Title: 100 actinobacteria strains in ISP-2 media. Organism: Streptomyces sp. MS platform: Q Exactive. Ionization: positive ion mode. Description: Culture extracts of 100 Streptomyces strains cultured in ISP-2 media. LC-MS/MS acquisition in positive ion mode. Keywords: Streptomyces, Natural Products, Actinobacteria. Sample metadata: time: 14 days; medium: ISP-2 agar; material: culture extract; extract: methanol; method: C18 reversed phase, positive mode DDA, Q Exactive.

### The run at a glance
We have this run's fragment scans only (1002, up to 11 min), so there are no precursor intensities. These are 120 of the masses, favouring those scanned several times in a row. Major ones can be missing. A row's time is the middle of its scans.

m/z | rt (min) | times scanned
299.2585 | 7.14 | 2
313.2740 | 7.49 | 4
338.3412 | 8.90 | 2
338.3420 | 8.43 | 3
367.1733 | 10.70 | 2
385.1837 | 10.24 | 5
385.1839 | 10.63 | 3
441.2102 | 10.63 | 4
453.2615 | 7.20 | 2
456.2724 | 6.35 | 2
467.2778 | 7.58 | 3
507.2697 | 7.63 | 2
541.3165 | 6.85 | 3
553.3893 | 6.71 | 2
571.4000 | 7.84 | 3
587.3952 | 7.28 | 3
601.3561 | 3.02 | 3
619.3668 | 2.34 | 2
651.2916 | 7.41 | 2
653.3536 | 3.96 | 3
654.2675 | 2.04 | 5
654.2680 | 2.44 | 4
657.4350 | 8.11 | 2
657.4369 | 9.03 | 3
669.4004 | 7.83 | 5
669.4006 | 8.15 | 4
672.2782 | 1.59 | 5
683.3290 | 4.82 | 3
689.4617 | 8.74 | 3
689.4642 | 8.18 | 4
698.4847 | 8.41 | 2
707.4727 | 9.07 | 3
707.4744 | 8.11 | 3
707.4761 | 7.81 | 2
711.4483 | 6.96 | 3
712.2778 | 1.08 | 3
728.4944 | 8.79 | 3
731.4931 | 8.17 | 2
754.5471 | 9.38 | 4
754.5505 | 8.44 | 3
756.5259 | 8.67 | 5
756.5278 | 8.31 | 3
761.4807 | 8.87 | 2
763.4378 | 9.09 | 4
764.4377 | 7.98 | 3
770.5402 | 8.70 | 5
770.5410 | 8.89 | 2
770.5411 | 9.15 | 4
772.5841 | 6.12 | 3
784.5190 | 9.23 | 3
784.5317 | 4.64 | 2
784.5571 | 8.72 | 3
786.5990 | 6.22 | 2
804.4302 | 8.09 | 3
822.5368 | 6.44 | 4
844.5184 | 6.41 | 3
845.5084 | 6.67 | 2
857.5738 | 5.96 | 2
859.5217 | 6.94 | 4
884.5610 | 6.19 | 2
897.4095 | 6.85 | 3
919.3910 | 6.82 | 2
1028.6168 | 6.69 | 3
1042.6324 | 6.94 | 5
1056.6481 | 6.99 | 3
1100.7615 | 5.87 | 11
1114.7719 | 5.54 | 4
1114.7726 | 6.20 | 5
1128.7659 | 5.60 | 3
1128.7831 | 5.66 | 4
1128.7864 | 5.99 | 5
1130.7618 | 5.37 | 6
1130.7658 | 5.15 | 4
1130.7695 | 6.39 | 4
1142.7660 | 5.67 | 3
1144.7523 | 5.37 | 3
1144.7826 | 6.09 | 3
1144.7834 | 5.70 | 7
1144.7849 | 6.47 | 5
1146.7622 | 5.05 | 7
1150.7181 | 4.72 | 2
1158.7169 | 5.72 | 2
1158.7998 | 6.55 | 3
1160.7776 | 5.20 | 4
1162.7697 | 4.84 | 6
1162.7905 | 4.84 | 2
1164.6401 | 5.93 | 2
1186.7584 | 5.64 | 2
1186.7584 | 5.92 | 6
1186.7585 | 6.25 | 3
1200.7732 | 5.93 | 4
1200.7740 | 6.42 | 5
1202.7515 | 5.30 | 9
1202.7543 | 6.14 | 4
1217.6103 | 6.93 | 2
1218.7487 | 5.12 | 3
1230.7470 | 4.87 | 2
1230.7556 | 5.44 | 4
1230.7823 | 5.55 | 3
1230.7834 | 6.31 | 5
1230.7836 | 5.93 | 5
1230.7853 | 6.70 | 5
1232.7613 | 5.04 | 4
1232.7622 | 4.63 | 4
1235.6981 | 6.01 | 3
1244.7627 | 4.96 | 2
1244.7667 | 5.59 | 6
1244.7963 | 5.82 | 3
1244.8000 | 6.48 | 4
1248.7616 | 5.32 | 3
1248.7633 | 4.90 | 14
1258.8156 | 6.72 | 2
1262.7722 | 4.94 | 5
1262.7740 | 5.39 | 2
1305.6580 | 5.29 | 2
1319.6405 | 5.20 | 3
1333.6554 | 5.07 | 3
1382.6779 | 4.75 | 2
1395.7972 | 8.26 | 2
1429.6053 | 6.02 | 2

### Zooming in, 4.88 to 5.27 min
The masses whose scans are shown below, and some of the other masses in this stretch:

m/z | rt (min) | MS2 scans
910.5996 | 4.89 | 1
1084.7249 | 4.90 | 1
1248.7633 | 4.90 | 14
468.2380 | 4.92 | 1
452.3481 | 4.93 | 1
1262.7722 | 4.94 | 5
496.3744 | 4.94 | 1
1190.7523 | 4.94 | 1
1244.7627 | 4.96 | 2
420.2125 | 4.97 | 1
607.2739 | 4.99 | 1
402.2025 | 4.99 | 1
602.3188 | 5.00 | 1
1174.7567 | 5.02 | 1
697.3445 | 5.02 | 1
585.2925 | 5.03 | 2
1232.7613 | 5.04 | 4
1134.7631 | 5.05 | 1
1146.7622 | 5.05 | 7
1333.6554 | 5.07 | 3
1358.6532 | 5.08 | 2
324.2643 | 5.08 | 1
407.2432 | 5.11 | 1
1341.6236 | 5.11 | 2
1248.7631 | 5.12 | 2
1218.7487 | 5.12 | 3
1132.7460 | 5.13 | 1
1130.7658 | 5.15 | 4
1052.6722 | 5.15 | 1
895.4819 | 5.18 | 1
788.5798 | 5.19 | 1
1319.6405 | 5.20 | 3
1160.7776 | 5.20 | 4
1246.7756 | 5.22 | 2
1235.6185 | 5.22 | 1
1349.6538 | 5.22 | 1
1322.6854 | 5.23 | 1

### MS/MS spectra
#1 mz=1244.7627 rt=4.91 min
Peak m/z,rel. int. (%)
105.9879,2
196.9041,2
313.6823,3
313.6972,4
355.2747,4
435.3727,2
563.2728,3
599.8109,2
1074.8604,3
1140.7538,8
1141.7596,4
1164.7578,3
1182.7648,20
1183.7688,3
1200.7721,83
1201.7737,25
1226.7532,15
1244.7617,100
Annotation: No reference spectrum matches. Formula: undetermined. Mass differences fit H2O to 1226.7532, CO2 to 1200.7721.

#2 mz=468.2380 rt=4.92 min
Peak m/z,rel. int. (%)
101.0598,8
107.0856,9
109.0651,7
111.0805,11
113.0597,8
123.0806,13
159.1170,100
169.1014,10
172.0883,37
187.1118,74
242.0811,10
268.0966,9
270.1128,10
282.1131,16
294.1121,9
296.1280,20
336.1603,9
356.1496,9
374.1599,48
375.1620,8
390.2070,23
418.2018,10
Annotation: Fragment formulas: 390.2070 C25H28NO3+, 374.1599 C20H24NO6+, 296.1280 C18H18NO3+, 282.1131 C17H16NO3+, 187.1118 C13H15O+, 159.1170 C12H15+. Ion C27H34NO6+, likely [M+H]+ of C27H33NO6; structure open. (p = 0.79)

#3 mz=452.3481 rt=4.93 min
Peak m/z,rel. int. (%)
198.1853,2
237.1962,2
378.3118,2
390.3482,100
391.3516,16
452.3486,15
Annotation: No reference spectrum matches. Ranked ion formulas (unconfirmed): C25H46N3O4+, score 0.50. Top candidate: [M+H]+ of C25H45N3O4.

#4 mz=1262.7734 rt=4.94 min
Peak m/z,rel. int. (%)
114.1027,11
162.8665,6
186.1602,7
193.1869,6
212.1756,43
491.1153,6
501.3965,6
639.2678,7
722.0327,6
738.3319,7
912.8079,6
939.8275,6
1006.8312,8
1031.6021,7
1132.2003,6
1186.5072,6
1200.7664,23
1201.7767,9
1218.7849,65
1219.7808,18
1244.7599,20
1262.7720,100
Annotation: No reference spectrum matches. Formula: undetermined. Mass differences fit H2O to 1244.7599, CO2 to 1218.7849. Low-mass fragments fit 114.1027 C5H12N3+.

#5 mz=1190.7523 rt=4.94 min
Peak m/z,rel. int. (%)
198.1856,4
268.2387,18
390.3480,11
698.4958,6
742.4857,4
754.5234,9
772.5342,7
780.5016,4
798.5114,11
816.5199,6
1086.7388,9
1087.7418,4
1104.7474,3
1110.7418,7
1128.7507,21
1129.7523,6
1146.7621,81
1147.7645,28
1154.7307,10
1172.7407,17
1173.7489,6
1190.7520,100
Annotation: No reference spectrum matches. Formula: undetermined. Mass differences fit H2O to 1172.7407, 2 H2O to 1154.7307, CO2 to 1146.7621.

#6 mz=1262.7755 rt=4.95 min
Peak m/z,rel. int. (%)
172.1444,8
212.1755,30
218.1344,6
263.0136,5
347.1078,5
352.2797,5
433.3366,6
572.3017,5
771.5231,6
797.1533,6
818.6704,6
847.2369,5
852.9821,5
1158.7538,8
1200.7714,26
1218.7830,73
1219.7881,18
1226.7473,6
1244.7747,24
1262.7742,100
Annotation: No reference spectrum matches. Formula: undetermined. Mass differences fit CO2 to 1218.7830. Low-mass fragments fit 172.1444 C8H18N3O+.

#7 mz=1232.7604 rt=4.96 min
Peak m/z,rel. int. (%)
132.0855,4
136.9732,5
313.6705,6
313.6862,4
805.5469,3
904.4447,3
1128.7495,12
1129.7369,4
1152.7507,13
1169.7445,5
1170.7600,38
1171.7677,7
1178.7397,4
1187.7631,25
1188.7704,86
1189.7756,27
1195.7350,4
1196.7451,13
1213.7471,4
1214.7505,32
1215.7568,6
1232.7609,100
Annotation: Assigned ions: 1214.7505 C62H108N3O20+, 1196.7451 C62H106N3O19+, 1188.7704 C61H110N3O19+, 1170.7600 C61H108N3O18+. Ion C62H110N3O21+, likely [M+H]+ of C62H109N3O21; structure open. (p = 0.77).
Possible structures for C62H109N3O21 [M+H]+ (probability):
10% CN=C(N)NCCCC=CCCCC(C)CC(C)C1OC(=O)C(C)C(O)CCC(C)C(O)CC(O)C(C)C(O)CCC(C)C(O)CC2(O)OC(CC(OC(=O)CC(O)O)CC(O)CC(O)C(C)C(O)C=CC=CC1C)CC(OC(=O)CC(=O)O)C2O
90% other

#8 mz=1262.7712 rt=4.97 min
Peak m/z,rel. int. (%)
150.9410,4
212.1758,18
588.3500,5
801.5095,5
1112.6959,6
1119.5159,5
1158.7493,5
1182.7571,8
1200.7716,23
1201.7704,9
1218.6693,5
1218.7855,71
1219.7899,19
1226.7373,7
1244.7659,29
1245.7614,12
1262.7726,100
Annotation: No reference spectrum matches. Formula: undetermined. Mass differences fit H2O to 1244.7659, CO2 to 1218.7855.

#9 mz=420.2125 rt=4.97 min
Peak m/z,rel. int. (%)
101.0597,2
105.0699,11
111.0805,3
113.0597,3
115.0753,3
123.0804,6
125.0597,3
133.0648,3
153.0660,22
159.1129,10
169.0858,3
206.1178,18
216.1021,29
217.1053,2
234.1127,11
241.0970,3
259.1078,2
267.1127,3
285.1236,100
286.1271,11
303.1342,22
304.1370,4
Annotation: Assigned ions: 285.1236 C16H17N2O3+, 216.1021 C13H14NO2+. Ion C21H30N3O6+, likely [M+H]+ of C21H29N3O6; structure open. (p = 0.84)

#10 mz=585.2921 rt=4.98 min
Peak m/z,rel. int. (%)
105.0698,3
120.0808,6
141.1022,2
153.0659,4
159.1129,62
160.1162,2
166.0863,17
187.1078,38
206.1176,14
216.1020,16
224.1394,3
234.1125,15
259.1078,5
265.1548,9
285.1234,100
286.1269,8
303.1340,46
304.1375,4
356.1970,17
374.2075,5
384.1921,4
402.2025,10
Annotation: Assigned product ions: 303.1340 C16H19N2O4+, 285.1234 C16H17N2O3+, 159.1129 C7H15N2O2+. Ion C30H41N4O8+, likely [M+H]+ of C30H40N4O8; structure open. (p = 0.90) Class: Carboxylic acids and derivatives.

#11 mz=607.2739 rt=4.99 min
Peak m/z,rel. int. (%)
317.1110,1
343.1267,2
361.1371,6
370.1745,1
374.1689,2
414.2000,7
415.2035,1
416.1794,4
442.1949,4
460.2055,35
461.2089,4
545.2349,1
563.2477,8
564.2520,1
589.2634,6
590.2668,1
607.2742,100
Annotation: Appears at about the same time as scan 10, and together they fit one molecule, C30H40N4O8, as [M+H]+ there and [M+Na]+ here. The ion is then C30H40N4NaO8+.

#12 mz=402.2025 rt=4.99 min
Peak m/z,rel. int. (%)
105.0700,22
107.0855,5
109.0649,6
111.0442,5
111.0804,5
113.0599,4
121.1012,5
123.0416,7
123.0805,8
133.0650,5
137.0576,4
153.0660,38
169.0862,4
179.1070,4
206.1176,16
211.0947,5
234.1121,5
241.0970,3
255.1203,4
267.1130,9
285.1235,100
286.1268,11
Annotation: Appears at about the same time as scan 9, and the two masses fit one molecule, C21H29N3O6, as [M+H]+ there and [M+H-H2O]+ here. That would make the ion C21H28N3O5+.

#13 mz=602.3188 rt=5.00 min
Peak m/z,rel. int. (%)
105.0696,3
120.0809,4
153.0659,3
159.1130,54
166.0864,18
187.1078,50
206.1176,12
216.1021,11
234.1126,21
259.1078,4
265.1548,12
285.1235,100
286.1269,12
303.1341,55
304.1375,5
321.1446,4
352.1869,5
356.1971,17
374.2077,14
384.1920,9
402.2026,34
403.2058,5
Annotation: Comes out with scan 10, and the two masses fit one molecule, C30H40N4O8, as [M+H]+ there and [M+NH4]+ here. The ion is then C30H44N5O8+.

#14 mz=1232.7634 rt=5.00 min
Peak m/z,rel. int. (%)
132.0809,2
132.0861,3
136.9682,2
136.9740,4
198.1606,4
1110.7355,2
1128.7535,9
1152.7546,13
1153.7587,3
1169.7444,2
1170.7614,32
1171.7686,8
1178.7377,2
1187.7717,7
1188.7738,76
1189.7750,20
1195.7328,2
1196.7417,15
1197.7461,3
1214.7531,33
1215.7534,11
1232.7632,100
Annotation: Assigned product ions: 1214.7531 C62H108N3O20+, 1188.7738 C61H110N3O19+, 1170.7614 C61H108N3O18+. Ion C62H110N3O21+, likely [M+H]+ of C62H109N3O21; structure open. (p = 0.80).
Possible structures for C62H109N3O21 [M+H]+ (probability):
10% CN=C(N)NCCCC=CCCCC(C)CC(C)C1OC(=O)C(C)C(O)CCC(C)C(O)CC(O)C(C)C(O)CCC(C)C(O)CC2(O)OC(CC(OC(=O)CC(O)O)CC(O)CC(O)C(C)C(O)C=CC=CC1C)CC(OC(=O)CC(=O)O)C2O
90% other

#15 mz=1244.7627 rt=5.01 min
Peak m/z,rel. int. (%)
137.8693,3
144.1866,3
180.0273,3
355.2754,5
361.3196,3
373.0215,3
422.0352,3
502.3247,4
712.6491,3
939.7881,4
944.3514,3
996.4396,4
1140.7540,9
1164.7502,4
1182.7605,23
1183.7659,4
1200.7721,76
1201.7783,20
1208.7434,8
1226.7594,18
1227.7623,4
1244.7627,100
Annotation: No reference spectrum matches. Formula: undetermined. Mass differences fit 2 H2O to 1208.7434, CO2 to 1200.7721.

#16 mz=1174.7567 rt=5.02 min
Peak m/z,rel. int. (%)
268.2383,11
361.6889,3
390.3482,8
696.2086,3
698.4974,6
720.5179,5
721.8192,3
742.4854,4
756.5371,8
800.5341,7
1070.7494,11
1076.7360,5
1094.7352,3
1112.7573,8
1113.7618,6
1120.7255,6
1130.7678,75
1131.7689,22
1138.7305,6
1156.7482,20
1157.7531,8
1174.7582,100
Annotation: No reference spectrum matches. Formula: undetermined. Mass differences fit H2O to 1156.7482, CO2 to 1130.7678.

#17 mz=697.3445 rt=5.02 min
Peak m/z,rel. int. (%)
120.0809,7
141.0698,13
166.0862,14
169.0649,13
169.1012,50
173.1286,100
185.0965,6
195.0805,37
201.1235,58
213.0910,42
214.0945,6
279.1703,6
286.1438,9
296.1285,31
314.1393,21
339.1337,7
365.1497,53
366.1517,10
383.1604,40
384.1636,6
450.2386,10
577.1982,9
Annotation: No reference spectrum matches. Formula: undetermined. Low-mass fragments fit 169.1012 C13H13+, 141.0698 C11H9+, 120.0809 C8H10N+.

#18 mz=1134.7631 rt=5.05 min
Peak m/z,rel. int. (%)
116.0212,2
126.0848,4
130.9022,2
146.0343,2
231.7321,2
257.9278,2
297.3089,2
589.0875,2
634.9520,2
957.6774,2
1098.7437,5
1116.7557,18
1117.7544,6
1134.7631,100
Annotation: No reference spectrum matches. Formula: undetermined. Mass differences fit H2O to 1116.7557, 2 H2O to 1098.7437.

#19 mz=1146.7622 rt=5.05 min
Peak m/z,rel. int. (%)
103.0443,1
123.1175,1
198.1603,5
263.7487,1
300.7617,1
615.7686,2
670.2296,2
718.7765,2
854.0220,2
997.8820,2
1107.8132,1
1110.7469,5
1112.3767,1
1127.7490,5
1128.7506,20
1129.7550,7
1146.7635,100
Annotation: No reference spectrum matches. Formula: undetermined. Mass differences fit H2O to 1128.7506. Low-mass fragments fit 123.1175 C9H15+.

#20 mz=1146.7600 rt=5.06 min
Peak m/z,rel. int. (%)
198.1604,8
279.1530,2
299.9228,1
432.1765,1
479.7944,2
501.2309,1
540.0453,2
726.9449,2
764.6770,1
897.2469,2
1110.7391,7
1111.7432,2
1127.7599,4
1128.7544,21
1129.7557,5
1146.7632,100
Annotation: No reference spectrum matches. Formula: undetermined. Mass differences fit H2O to 1128.7544, 2 H2O to 1110.7391.

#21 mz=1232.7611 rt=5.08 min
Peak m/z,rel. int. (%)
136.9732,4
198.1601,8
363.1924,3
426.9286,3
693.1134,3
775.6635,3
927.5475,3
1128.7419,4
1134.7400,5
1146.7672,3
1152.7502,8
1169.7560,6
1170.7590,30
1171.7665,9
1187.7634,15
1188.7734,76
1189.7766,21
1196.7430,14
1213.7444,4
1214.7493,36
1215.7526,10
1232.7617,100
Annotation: Peaks explained: 1214.7493 C62H108N3O20+, 1196.7430 C62H106N3O19+, 1188.7734 C61H110N3O19+, 1170.7590 C61H108N3O18+, 1152.7502 C61H106N3O17+, 198.1601 C10H20N3O+. Ion C62H110N3O21+, likely [M+H]+ of C62H109N3O21; structure open. (p = 0.79).
Possible structures for C62H109N3O21 [M+H]+ (probability):
10% CN=C(N)NCCCC=CCCCC(C)CC(C)C1OC(=O)C(C)C(O)CCC(C)C(O)CC(O)C(C)C(O)CCC(C)C(O)CC2(O)OC(CC(OC(=O)CC(O)O)CC(O)CC(O)C(C)C(O)C=CC=CC1C)CC(OC(=O)CC(=O)O)C2O
90% other

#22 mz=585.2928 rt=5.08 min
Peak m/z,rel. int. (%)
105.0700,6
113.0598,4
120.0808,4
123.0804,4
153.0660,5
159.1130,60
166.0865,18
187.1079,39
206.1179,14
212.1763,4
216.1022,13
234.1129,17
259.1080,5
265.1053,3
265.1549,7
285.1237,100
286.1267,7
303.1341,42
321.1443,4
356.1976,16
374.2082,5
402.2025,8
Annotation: Fragment formulas: 303.1341 C16H19N2O4+, 285.1237 C16H17N2O3+, 234.1129 C13H16NO3+, 187.1079 C8H15N2O3+, 166.0865 C9H12NO2+, 159.1130 C7H15N2O2+. Ion C30H41N4O8+, likely [M+H]+ of C30H40N4O8; structure open. (p = 0.89) Class: Carboxylic acids and derivatives.

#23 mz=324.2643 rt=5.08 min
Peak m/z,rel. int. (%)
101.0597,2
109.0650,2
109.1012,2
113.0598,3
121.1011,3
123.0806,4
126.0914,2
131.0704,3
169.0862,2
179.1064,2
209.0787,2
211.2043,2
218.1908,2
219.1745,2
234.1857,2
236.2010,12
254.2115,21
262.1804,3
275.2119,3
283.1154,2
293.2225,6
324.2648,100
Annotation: Assigned product ions: 254.2115 C15H28NO2+, 236.2010 C15H26NO+. Ion C18H34N3O2+, likely [M+H]+ of C18H33N3O2; structure open. (p = 0.71)

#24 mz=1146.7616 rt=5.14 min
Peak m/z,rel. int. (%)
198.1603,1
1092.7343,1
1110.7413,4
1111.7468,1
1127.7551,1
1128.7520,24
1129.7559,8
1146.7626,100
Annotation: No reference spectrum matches. Formula: undetermined. Mass differences fit H2O to 1128.7520, 2 H2O to 1110.7413.

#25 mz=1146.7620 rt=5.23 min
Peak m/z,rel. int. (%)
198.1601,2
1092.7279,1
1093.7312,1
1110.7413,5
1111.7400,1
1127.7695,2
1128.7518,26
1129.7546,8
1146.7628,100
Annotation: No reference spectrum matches. Formula: undetermined. Mass differences fit H2O to 1128.7518, 2 H2O to 1110.7413.

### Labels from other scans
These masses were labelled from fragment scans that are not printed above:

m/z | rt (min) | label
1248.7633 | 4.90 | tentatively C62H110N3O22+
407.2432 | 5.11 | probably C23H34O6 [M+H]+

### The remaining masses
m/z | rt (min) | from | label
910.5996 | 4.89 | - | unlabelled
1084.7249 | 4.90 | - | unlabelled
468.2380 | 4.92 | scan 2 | probably C27H33NO6 [M+H]+
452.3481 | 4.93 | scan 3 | unlabelled
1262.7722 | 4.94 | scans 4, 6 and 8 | unlabelled
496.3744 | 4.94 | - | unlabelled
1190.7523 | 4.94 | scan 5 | unlabelled
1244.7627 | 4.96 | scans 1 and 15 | unlabelled
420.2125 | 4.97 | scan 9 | probably C21H29N3O6 [M+H]+
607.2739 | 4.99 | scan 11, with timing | probably [M+Na]+ of the molecule that gives 585.2925 (C30H40N4O8)
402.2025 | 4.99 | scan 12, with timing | probably [M+H-H2O]+ of the molecule that gives 420.2125 (C21H29N3O6)
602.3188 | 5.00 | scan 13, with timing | probably [M+NH4]+ of the molecule that gives 585.2925 (C30H40N4O8)
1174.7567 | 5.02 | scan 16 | unlabelled
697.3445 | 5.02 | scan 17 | unlabelled
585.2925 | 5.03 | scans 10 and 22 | probably C30H40N4O8 [M+H]+
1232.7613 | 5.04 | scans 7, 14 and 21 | probably C62H109N3O21 [M+H]+
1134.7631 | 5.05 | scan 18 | unlabelled
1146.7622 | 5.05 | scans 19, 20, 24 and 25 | unlabelled
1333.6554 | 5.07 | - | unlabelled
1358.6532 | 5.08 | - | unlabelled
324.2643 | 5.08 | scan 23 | probably C18H33N3O2 [M+H]+
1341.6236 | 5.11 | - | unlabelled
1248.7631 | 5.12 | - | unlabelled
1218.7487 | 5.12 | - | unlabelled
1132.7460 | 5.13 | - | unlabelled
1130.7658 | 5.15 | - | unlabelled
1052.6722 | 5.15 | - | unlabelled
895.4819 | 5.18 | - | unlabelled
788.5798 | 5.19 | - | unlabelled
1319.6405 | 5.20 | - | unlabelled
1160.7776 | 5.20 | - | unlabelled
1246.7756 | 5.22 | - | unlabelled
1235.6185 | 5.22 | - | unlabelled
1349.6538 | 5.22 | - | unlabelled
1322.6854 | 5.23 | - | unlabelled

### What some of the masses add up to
- At 4.97 min, 2 masses probably come from one molecule, C21H29N3O6: 420.2125 [M+H]+ and 402.2025 [M+H-H2O]+.
- At 5.03 min, 3 masses probably come from one molecule, C30H40N4O8: 585.2925 [M+H]+, 607.2739 [M+Na]+ and 602.3188 [M+NH4]+.